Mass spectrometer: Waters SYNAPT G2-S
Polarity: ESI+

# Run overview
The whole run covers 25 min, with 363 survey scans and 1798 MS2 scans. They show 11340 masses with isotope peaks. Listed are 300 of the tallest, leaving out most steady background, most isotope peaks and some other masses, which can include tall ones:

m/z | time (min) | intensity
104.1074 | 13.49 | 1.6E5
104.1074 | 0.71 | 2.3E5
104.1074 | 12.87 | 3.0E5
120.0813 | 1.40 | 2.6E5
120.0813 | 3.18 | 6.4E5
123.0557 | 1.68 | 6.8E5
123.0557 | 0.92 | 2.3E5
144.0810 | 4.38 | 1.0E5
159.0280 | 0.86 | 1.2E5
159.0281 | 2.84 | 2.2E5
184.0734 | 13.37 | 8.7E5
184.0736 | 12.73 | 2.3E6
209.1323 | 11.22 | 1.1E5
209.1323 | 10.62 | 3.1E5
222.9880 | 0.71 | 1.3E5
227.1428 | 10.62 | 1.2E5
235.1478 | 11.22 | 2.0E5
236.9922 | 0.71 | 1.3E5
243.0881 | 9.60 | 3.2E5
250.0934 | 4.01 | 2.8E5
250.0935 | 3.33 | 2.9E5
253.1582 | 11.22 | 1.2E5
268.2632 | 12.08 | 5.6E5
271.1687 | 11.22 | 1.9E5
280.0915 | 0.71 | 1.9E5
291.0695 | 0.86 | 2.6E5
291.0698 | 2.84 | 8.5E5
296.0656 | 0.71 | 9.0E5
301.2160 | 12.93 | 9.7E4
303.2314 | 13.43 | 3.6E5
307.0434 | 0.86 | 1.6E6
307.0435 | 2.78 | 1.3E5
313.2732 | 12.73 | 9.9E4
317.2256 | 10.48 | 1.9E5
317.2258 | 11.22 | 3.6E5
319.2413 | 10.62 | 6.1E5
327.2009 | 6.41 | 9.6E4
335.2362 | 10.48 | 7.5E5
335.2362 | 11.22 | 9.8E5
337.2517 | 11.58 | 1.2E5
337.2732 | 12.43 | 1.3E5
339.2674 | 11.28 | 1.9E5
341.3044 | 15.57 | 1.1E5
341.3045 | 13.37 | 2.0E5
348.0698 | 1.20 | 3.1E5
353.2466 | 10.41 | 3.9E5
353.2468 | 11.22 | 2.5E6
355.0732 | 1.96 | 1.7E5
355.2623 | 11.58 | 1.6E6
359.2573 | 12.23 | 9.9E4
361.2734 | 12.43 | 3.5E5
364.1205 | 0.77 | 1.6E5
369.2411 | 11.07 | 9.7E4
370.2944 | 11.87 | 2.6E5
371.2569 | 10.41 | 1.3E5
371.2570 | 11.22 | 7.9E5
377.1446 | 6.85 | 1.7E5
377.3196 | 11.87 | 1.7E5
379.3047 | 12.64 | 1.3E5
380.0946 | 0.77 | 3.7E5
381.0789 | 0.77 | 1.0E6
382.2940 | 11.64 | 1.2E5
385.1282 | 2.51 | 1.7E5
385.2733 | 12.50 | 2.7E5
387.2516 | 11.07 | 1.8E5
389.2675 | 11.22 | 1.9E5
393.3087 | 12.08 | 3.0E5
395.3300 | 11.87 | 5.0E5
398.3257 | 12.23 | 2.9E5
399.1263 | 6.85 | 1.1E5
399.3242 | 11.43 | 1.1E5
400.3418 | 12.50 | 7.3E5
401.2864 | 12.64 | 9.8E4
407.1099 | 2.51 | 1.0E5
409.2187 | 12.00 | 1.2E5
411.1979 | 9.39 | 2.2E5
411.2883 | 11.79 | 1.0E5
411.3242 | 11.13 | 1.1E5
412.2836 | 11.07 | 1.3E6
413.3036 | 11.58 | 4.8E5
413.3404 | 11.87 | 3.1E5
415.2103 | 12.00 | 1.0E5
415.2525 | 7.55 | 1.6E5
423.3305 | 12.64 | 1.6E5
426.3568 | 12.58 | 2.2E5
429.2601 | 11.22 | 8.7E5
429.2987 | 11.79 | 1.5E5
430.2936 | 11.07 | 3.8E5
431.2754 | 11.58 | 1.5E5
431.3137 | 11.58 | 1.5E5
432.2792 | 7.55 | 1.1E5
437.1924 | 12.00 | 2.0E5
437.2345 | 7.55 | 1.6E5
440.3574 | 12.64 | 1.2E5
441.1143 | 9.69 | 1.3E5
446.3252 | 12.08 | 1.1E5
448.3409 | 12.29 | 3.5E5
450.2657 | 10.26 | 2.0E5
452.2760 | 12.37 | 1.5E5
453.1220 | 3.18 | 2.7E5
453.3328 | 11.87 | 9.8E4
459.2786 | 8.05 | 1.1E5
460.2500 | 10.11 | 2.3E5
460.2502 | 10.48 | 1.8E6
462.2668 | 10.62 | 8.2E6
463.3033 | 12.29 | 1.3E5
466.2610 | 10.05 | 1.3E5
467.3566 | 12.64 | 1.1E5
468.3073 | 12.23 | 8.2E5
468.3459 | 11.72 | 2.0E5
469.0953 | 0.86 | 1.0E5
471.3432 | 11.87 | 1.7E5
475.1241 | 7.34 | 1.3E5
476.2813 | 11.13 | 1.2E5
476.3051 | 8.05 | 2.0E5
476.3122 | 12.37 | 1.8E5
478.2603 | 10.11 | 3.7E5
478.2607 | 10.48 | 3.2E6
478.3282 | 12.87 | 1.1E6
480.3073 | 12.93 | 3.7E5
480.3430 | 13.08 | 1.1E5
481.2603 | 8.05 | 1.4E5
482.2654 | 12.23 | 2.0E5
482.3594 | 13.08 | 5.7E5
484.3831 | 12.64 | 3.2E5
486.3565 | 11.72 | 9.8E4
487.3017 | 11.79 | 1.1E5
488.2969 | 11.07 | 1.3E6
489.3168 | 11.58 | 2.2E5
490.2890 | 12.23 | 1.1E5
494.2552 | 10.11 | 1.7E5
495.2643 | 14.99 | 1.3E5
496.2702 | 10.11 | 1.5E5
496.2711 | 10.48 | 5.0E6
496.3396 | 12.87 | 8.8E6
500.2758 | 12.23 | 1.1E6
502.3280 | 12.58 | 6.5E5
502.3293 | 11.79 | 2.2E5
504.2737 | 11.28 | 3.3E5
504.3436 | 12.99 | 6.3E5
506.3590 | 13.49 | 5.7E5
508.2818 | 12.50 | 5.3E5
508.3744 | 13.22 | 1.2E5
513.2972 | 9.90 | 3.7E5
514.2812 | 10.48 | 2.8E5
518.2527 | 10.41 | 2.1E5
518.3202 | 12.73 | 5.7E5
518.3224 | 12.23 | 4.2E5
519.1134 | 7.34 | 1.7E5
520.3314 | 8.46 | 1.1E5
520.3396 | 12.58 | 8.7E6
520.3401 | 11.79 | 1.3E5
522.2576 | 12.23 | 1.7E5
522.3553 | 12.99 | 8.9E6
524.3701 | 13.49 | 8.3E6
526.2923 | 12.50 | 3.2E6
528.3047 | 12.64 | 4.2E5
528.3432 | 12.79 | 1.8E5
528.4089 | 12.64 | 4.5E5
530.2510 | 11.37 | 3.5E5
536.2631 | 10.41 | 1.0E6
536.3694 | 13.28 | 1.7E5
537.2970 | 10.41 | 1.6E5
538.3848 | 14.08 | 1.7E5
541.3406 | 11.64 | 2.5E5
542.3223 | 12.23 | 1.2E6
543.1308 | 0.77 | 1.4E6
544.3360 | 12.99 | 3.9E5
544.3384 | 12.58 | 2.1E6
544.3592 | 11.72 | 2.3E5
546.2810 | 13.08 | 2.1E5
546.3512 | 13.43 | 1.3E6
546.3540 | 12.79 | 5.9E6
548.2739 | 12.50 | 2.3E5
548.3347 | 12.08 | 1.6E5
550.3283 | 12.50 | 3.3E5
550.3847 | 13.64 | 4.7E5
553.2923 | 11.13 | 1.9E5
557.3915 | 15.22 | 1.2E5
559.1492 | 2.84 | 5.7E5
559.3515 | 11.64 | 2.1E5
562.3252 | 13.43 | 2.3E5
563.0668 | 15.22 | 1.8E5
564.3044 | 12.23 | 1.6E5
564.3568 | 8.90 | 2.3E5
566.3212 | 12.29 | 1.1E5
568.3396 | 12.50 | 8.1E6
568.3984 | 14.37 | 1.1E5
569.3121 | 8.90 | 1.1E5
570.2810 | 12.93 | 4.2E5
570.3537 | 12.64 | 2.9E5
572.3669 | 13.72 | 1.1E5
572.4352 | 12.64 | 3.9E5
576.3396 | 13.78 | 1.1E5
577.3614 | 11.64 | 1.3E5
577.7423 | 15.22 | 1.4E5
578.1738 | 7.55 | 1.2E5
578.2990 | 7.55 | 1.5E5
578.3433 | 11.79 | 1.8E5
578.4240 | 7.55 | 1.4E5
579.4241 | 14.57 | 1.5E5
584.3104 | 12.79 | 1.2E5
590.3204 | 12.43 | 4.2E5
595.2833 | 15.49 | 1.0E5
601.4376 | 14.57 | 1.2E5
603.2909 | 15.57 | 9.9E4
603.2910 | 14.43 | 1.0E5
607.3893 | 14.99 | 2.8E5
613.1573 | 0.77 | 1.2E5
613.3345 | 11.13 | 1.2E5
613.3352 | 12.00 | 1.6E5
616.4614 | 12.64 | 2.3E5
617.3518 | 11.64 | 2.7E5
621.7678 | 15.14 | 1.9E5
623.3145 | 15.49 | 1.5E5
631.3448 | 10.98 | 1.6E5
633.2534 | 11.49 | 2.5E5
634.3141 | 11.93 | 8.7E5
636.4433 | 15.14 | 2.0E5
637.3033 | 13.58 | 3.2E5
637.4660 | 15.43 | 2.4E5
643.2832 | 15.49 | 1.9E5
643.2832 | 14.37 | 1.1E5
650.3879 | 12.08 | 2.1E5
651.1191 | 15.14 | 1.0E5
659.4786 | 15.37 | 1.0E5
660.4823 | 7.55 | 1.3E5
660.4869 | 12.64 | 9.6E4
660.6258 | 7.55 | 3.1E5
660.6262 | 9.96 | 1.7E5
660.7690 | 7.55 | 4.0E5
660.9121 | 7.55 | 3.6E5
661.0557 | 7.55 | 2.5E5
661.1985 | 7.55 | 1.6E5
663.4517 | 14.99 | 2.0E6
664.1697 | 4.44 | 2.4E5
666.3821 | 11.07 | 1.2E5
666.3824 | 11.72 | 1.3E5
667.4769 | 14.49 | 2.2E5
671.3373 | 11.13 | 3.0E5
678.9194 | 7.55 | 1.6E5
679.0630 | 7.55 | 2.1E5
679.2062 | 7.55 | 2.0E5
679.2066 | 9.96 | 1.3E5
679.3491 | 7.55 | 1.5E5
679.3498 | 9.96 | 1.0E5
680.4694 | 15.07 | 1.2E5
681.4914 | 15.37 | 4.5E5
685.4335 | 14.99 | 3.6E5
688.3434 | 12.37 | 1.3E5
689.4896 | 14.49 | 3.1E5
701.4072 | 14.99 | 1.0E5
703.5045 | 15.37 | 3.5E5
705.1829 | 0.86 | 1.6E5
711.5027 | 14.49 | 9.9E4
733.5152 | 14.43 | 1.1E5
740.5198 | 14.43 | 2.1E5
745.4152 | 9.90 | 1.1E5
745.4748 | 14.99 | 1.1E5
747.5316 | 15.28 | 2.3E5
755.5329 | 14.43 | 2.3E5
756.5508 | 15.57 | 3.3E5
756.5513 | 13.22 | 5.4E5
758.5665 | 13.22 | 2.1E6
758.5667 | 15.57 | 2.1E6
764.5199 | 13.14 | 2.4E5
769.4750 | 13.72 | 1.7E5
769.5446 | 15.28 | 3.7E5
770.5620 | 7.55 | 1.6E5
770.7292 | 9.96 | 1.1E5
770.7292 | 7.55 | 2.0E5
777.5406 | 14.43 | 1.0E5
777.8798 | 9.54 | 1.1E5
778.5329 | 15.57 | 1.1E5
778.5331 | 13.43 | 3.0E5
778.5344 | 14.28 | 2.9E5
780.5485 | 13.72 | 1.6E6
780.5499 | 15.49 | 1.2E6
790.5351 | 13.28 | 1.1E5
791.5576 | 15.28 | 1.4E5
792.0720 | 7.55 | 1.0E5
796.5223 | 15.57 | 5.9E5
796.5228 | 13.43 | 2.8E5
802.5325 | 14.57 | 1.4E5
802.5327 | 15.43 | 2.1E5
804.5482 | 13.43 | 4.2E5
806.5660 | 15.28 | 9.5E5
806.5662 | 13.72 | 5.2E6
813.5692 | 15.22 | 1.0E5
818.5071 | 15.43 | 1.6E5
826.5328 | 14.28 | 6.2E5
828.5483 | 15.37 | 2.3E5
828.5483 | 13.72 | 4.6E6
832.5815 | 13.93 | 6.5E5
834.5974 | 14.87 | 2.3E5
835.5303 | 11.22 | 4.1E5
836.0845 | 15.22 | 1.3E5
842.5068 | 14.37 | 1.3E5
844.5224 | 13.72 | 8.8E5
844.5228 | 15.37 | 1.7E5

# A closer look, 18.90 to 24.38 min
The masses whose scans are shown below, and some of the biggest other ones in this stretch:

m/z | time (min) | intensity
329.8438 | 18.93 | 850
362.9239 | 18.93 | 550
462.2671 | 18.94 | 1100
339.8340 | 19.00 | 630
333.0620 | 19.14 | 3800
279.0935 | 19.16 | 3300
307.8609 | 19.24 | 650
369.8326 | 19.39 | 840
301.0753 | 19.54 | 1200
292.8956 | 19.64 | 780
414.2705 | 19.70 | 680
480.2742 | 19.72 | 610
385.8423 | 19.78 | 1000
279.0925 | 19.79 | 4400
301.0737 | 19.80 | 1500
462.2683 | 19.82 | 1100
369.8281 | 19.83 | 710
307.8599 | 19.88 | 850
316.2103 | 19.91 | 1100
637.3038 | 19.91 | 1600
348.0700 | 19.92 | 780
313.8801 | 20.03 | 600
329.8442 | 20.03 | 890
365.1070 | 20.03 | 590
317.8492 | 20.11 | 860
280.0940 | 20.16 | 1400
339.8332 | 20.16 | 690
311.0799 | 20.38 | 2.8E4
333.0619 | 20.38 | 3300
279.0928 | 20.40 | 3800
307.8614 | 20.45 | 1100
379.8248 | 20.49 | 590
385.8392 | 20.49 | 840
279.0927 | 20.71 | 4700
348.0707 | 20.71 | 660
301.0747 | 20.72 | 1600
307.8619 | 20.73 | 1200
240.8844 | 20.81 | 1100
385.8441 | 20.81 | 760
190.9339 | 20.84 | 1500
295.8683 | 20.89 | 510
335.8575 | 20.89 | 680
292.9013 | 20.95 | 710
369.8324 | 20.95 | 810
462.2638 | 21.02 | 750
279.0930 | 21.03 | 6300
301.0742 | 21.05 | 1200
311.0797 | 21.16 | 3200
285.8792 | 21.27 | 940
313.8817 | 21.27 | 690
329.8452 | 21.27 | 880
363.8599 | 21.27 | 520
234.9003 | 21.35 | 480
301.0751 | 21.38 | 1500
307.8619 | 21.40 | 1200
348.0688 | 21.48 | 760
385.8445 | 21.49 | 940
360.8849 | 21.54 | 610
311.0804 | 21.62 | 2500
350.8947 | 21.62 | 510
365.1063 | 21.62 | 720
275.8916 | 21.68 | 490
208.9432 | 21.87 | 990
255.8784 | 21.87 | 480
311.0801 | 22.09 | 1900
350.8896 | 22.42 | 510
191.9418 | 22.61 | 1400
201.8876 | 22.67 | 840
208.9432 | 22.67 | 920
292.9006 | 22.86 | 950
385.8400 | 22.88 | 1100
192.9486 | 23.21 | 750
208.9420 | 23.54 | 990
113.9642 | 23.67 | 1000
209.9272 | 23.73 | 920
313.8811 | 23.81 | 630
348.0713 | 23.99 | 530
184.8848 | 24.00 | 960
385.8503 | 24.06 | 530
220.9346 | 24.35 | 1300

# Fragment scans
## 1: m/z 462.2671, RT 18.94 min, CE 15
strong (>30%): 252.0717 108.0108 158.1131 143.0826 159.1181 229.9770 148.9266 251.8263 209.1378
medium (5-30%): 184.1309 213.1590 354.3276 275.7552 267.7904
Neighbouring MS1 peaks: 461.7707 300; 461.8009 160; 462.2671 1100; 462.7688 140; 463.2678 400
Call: Fragments with one fitting formula: 159.1181 C12H15+. The spectrum may be mixed.

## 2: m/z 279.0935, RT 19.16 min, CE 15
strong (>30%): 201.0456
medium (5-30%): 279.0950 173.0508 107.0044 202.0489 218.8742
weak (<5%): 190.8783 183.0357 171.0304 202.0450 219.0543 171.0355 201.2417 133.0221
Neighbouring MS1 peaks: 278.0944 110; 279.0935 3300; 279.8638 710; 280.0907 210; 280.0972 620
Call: Tentative composition C18H16OP+. This scan alone may not settle the call.

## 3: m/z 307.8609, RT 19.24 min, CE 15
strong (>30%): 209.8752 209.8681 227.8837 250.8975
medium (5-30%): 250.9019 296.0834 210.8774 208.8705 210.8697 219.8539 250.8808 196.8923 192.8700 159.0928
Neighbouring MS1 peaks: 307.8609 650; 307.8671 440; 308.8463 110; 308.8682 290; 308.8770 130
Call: Reads as inorganic or metal-containing ion. This scan alone may not settle the call. The spectrum may be mixed.

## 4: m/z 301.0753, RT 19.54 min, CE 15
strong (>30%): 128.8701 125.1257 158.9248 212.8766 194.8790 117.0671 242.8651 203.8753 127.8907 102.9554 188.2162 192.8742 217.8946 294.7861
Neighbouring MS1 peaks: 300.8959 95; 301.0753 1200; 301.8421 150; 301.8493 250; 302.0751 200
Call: Tentative composition C18H15NaOP+. This ion alone may not settle the call. Much of the strong signal is not assigned to this ion.

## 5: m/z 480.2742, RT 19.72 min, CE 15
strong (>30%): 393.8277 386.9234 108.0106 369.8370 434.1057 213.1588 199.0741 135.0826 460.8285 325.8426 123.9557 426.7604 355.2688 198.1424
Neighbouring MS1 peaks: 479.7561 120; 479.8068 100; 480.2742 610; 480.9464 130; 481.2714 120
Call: Not annotated. The spectrum may be mixed.

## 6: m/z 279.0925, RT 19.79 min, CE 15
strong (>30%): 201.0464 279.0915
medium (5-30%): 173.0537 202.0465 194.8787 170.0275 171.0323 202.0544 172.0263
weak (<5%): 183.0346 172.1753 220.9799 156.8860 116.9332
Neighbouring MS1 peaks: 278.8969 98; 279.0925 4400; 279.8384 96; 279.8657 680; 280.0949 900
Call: [M+H]+ of C18H15OP; best candidate, uncertain: Triphenylphosphine oxide, O=P(c1ccccc1)(c1ccccc1)c1ccccc1. Class: Benzene and substituted derivatives. This scan alone may not settle the call.
Peak formulas, by exact mass: m/z 201.0464 C12H10OP+ loss of C6H6 | m/z 279.0915 precursor
Candidates for C18H15OP [M+H]+, with the chance of each: 0.54 Triphenylphosphine oxide, O=P(c1ccccc1)(c1ccccc1)c1ccccc1 | 0.46 not listed

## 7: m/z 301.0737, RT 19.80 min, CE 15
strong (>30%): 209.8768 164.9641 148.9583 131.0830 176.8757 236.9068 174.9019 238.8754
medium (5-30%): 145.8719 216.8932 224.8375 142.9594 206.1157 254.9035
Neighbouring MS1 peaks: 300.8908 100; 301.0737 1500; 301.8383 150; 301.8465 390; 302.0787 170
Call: Tentative composition C18H15NaOP+. This ion alone may not settle the call. Much of the strong signal is not assigned to this ion.

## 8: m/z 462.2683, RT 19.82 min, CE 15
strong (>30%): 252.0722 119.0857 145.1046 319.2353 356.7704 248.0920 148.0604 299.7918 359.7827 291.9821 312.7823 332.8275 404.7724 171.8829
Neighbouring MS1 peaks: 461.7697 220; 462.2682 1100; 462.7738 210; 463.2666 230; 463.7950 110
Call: Fragments with one fitting formula: 119.0857 C9H11+. The spectrum may be mixed.

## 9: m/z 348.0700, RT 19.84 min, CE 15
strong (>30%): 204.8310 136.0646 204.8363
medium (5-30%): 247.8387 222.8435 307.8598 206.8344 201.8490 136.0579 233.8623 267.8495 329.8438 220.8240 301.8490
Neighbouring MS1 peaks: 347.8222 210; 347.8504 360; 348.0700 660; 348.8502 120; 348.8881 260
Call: Unknown. The spectrum may be mixed.

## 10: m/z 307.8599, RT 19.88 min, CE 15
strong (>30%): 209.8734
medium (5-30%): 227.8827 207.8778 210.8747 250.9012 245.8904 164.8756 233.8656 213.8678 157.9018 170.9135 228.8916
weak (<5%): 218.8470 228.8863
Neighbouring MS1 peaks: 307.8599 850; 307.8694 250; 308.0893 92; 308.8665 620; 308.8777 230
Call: Reads as inorganic or metal-containing ion. The spectrum may be mixed.

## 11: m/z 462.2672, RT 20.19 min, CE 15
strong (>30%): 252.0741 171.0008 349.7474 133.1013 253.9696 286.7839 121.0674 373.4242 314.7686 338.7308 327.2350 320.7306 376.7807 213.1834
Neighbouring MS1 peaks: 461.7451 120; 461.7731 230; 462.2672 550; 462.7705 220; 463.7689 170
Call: Fragments with one fitting formula: 133.1013 C10H13+. The spectrum may be mixed.

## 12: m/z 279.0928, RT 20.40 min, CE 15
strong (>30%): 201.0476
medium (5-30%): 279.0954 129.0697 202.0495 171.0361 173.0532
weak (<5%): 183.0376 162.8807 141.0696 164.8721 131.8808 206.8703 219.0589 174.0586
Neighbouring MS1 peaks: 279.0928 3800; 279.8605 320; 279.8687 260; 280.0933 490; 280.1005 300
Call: [M+H]+ of C18H15OP; best candidate, uncertain: Triphenylphosphine oxide, O=P(c1ccccc1)(c1ccccc1)c1ccccc1. Class: Benzene and substituted derivatives. This scan alone may not settle the call.
Peak formulas, by exact mass: m/z 201.0476 C12H10OP+ loss of C6H6 | m/z 279.0954 precursor
Candidates for C18H15OP [M+H]+, with the chance of each: 0.52 Triphenylphosphine oxide, O=P(c1ccccc1)(c1ccccc1)c1ccccc1 | 0.48 not listed

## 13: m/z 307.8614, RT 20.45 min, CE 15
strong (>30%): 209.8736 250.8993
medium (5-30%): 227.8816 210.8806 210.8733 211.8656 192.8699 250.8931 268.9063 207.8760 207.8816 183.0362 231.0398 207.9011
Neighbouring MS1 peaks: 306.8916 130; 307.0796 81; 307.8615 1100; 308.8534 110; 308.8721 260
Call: Reads as inorganic or metal-containing ion.

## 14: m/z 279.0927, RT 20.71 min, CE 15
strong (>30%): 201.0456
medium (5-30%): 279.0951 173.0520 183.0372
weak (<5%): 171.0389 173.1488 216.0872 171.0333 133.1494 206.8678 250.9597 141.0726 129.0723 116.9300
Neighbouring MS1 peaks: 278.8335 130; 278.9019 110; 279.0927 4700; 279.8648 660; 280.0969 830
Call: The ion is C18H16OP+. This scan alone may not settle the call.

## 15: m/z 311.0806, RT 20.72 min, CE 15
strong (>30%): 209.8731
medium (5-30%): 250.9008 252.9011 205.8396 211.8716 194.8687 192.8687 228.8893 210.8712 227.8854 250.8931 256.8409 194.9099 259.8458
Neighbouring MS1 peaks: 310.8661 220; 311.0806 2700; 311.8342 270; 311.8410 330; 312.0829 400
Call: Tentative composition C12H15N4O4S+. This scan alone may not settle the call. Much of the strong signal is not assigned to this ion.

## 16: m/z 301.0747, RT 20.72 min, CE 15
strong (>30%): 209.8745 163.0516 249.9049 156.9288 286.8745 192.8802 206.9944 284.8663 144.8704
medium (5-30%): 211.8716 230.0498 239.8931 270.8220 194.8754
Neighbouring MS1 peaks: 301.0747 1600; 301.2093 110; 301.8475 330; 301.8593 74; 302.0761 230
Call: The ion is C18H15NaOP+. This ion alone may not settle the call. Much of the strong signal is not assigned to this ion.

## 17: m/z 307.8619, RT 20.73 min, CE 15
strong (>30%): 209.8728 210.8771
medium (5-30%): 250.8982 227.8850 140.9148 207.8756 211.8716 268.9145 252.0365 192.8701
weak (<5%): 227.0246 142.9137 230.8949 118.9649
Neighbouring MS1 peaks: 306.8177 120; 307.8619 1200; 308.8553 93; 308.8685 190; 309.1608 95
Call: Reads as inorganic or metal-containing ion.

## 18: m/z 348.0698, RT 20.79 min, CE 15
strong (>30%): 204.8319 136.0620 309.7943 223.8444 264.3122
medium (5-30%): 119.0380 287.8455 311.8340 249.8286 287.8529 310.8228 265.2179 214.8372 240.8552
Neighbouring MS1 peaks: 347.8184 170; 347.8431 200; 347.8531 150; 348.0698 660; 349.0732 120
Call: Tentative composition C10H15N5O7P+. The call may need more than this one scan. Much of the strong signal is not assigned to this ion. The spectrum may be mixed.

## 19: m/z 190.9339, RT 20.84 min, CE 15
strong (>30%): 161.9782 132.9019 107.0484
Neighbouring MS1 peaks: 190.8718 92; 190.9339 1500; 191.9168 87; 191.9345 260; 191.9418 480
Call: Reads as inorganic or metal-containing ion. This scan alone may not settle the call.

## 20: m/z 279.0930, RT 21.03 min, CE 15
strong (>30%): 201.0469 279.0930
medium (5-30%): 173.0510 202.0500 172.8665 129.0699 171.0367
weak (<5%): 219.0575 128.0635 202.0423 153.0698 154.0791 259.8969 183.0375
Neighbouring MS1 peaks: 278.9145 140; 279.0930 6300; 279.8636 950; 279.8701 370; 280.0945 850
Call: [M+H]+ of C18H15OP; best candidate, uncertain: Triphenylphosphine oxide, O=P(c1ccccc1)(c1ccccc1)c1ccccc1. Class: Benzene and substituted derivatives. This scan alone may not settle the call.
Peak formulas, by exact mass: m/z 201.0469 C12H10OP+ loss of C6H6 | m/z 279.0930 precursor
Candidates for C18H15OP [M+H]+, with the chance of each: 0.70 Triphenylphosphine oxide, O=P(c1ccccc1)(c1ccccc1)c1ccccc1 | 0.30 not listed

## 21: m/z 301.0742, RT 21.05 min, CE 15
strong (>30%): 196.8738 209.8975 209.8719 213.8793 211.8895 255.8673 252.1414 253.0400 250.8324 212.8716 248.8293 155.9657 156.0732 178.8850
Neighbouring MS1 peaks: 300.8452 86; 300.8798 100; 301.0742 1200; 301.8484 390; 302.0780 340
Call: The ion is C18H15NaOP+. This ion alone may not settle the call. Much of the strong signal is not assigned to this ion.

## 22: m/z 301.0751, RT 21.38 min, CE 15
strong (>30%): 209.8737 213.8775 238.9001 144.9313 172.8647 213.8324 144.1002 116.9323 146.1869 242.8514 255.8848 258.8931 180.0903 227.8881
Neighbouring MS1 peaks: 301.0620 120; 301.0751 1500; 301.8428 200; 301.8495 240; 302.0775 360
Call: Tentative composition C18H15NaOP+. This ion alone may not settle the call. Much of the strong signal is not assigned to this ion.

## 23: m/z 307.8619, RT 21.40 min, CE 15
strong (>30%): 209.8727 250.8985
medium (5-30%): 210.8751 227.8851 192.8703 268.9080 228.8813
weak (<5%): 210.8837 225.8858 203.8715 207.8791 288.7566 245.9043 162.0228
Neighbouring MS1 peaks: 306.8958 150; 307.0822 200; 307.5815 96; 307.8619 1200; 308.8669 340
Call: Reads as inorganic or metal-containing ion.

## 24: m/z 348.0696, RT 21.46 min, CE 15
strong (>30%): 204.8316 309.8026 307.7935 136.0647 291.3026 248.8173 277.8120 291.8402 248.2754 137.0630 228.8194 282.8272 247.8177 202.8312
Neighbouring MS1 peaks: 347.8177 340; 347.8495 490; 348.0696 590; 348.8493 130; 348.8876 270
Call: Tentative composition C10H15N5O7P+. This scan alone may not settle the call. Much of the strong signal is not assigned to this ion. The spectrum may be mixed.

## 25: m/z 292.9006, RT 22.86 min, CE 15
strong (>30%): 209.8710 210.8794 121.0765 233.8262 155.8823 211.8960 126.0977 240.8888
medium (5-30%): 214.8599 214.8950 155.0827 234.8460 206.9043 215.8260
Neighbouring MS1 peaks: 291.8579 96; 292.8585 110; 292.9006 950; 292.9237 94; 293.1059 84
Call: No annotation.

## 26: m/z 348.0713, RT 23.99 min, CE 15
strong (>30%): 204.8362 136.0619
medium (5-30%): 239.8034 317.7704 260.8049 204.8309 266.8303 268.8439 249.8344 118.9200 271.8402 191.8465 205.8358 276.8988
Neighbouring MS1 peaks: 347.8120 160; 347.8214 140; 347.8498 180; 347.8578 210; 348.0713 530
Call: Tentative composition C10H15N5O7P+. This scan alone may not settle the call. Much of the strong signal is not assigned to this ion. The spectrum may be mixed.

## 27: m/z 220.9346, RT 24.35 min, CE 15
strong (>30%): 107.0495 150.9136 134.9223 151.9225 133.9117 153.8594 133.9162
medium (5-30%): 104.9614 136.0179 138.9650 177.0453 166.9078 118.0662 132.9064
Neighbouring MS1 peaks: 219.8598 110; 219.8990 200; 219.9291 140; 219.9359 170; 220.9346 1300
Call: Unknown.

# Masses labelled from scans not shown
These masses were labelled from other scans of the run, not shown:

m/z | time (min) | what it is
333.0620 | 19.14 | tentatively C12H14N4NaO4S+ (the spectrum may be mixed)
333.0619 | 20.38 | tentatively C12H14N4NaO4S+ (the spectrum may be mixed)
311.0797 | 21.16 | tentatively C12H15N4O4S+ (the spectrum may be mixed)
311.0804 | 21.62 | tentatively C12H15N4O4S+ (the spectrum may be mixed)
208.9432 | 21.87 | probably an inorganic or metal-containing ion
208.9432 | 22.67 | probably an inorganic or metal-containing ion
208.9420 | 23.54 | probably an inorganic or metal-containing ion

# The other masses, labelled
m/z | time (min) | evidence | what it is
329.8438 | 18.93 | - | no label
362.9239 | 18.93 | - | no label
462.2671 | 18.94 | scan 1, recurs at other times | no label (perhaps background, or a peak's tail)
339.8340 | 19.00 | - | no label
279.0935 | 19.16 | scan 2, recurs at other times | tentatively C18H16OP+ (perhaps background, or a peak's tail)
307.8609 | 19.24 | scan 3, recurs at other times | probably an inorganic or metal-containing ion (perhaps background, or a peak's tail)
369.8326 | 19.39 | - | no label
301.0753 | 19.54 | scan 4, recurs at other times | tentatively C18H15NaOP+ (the spectrum may be mixed) (perhaps background, or a peak's tail)
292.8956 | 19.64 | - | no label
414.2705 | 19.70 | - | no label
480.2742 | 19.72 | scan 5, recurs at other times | no label (perhaps background, or a peak's tail)
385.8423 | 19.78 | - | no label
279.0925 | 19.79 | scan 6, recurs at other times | tentatively Triphenylphosphine oxide, C18H15OP [M+H]+, usually a lab contaminant (perhaps background, or a peak's tail)
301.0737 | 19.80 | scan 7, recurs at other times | tentatively C18H15NaOP+ (the spectrum may be mixed) (perhaps background, or a peak's tail)
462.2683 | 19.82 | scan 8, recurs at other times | no label (perhaps background, or a peak's tail)
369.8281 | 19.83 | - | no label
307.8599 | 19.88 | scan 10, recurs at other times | probably an inorganic or metal-containing ion (perhaps background, or a peak's tail)
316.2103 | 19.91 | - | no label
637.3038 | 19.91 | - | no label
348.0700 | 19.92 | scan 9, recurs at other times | no label (perhaps background, or a peak's tail)
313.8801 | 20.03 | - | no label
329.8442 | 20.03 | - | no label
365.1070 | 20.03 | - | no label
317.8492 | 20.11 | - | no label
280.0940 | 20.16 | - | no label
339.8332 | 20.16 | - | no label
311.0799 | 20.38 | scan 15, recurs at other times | tentatively C12H15N4O4S+ (the spectrum may be mixed) (perhaps background, or a peak's tail)
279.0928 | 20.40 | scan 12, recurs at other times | tentatively Triphenylphosphine oxide, C18H15OP [M+H]+, usually a lab contaminant (perhaps background, or a peak's tail)
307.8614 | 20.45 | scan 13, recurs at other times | probably an inorganic or metal-containing ion (perhaps background, or a peak's tail)
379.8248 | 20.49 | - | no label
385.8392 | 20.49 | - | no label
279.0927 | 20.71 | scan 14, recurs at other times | probably C18H16OP+ (perhaps background, or a peak's tail)
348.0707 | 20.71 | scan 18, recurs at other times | tentatively C10H15N5O7P+ (the spectrum may be mixed) (perhaps background, or a peak's tail)
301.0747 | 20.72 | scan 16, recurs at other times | probably C18H15NaOP+ (the spectrum may be mixed) (perhaps background, or a peak's tail)
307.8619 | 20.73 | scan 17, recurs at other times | probably an inorganic or metal-containing ion (perhaps background, or a peak's tail)
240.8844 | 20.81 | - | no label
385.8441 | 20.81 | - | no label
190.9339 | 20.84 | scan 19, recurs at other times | probably an inorganic or metal-containing ion (perhaps background, or a peak's tail)
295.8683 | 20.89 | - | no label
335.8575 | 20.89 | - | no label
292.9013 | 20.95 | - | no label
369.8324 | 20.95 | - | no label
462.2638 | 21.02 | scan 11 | no label
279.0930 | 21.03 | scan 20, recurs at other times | tentatively Triphenylphosphine oxide, C18H15OP [M+H]+, usually a lab contaminant (perhaps background, or a peak's tail)
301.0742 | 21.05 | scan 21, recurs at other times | probably C18H15NaOP+ (the spectrum may be mixed) (perhaps background, or a peak's tail)
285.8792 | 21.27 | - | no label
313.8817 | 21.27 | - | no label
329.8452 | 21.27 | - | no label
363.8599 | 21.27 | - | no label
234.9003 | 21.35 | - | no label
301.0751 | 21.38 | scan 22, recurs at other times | tentatively C18H15NaOP+ (the spectrum may be mixed) (perhaps background, or a peak's tail)
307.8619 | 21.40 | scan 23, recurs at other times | probably an inorganic or metal-containing ion (perhaps background, or a peak's tail)
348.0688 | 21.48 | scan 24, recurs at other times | tentatively C10H15N5O7P+ (the spectrum may be mixed) (perhaps background, or a peak's tail)
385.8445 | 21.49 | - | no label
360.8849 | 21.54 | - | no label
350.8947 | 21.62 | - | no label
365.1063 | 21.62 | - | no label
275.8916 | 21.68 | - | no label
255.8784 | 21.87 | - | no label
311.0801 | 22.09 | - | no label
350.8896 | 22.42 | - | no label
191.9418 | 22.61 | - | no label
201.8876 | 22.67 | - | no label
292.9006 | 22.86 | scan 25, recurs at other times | no label (perhaps background, or a peak's tail)
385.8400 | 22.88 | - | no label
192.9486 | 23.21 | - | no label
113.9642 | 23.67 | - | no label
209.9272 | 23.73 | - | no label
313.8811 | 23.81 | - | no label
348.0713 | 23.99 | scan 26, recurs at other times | tentatively C10H15N5O7P+ (the spectrum may be mixed) (perhaps background, or a peak's tail)
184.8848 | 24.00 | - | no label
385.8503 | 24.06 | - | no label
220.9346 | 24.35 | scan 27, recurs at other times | no label (perhaps background, or a peak's tail)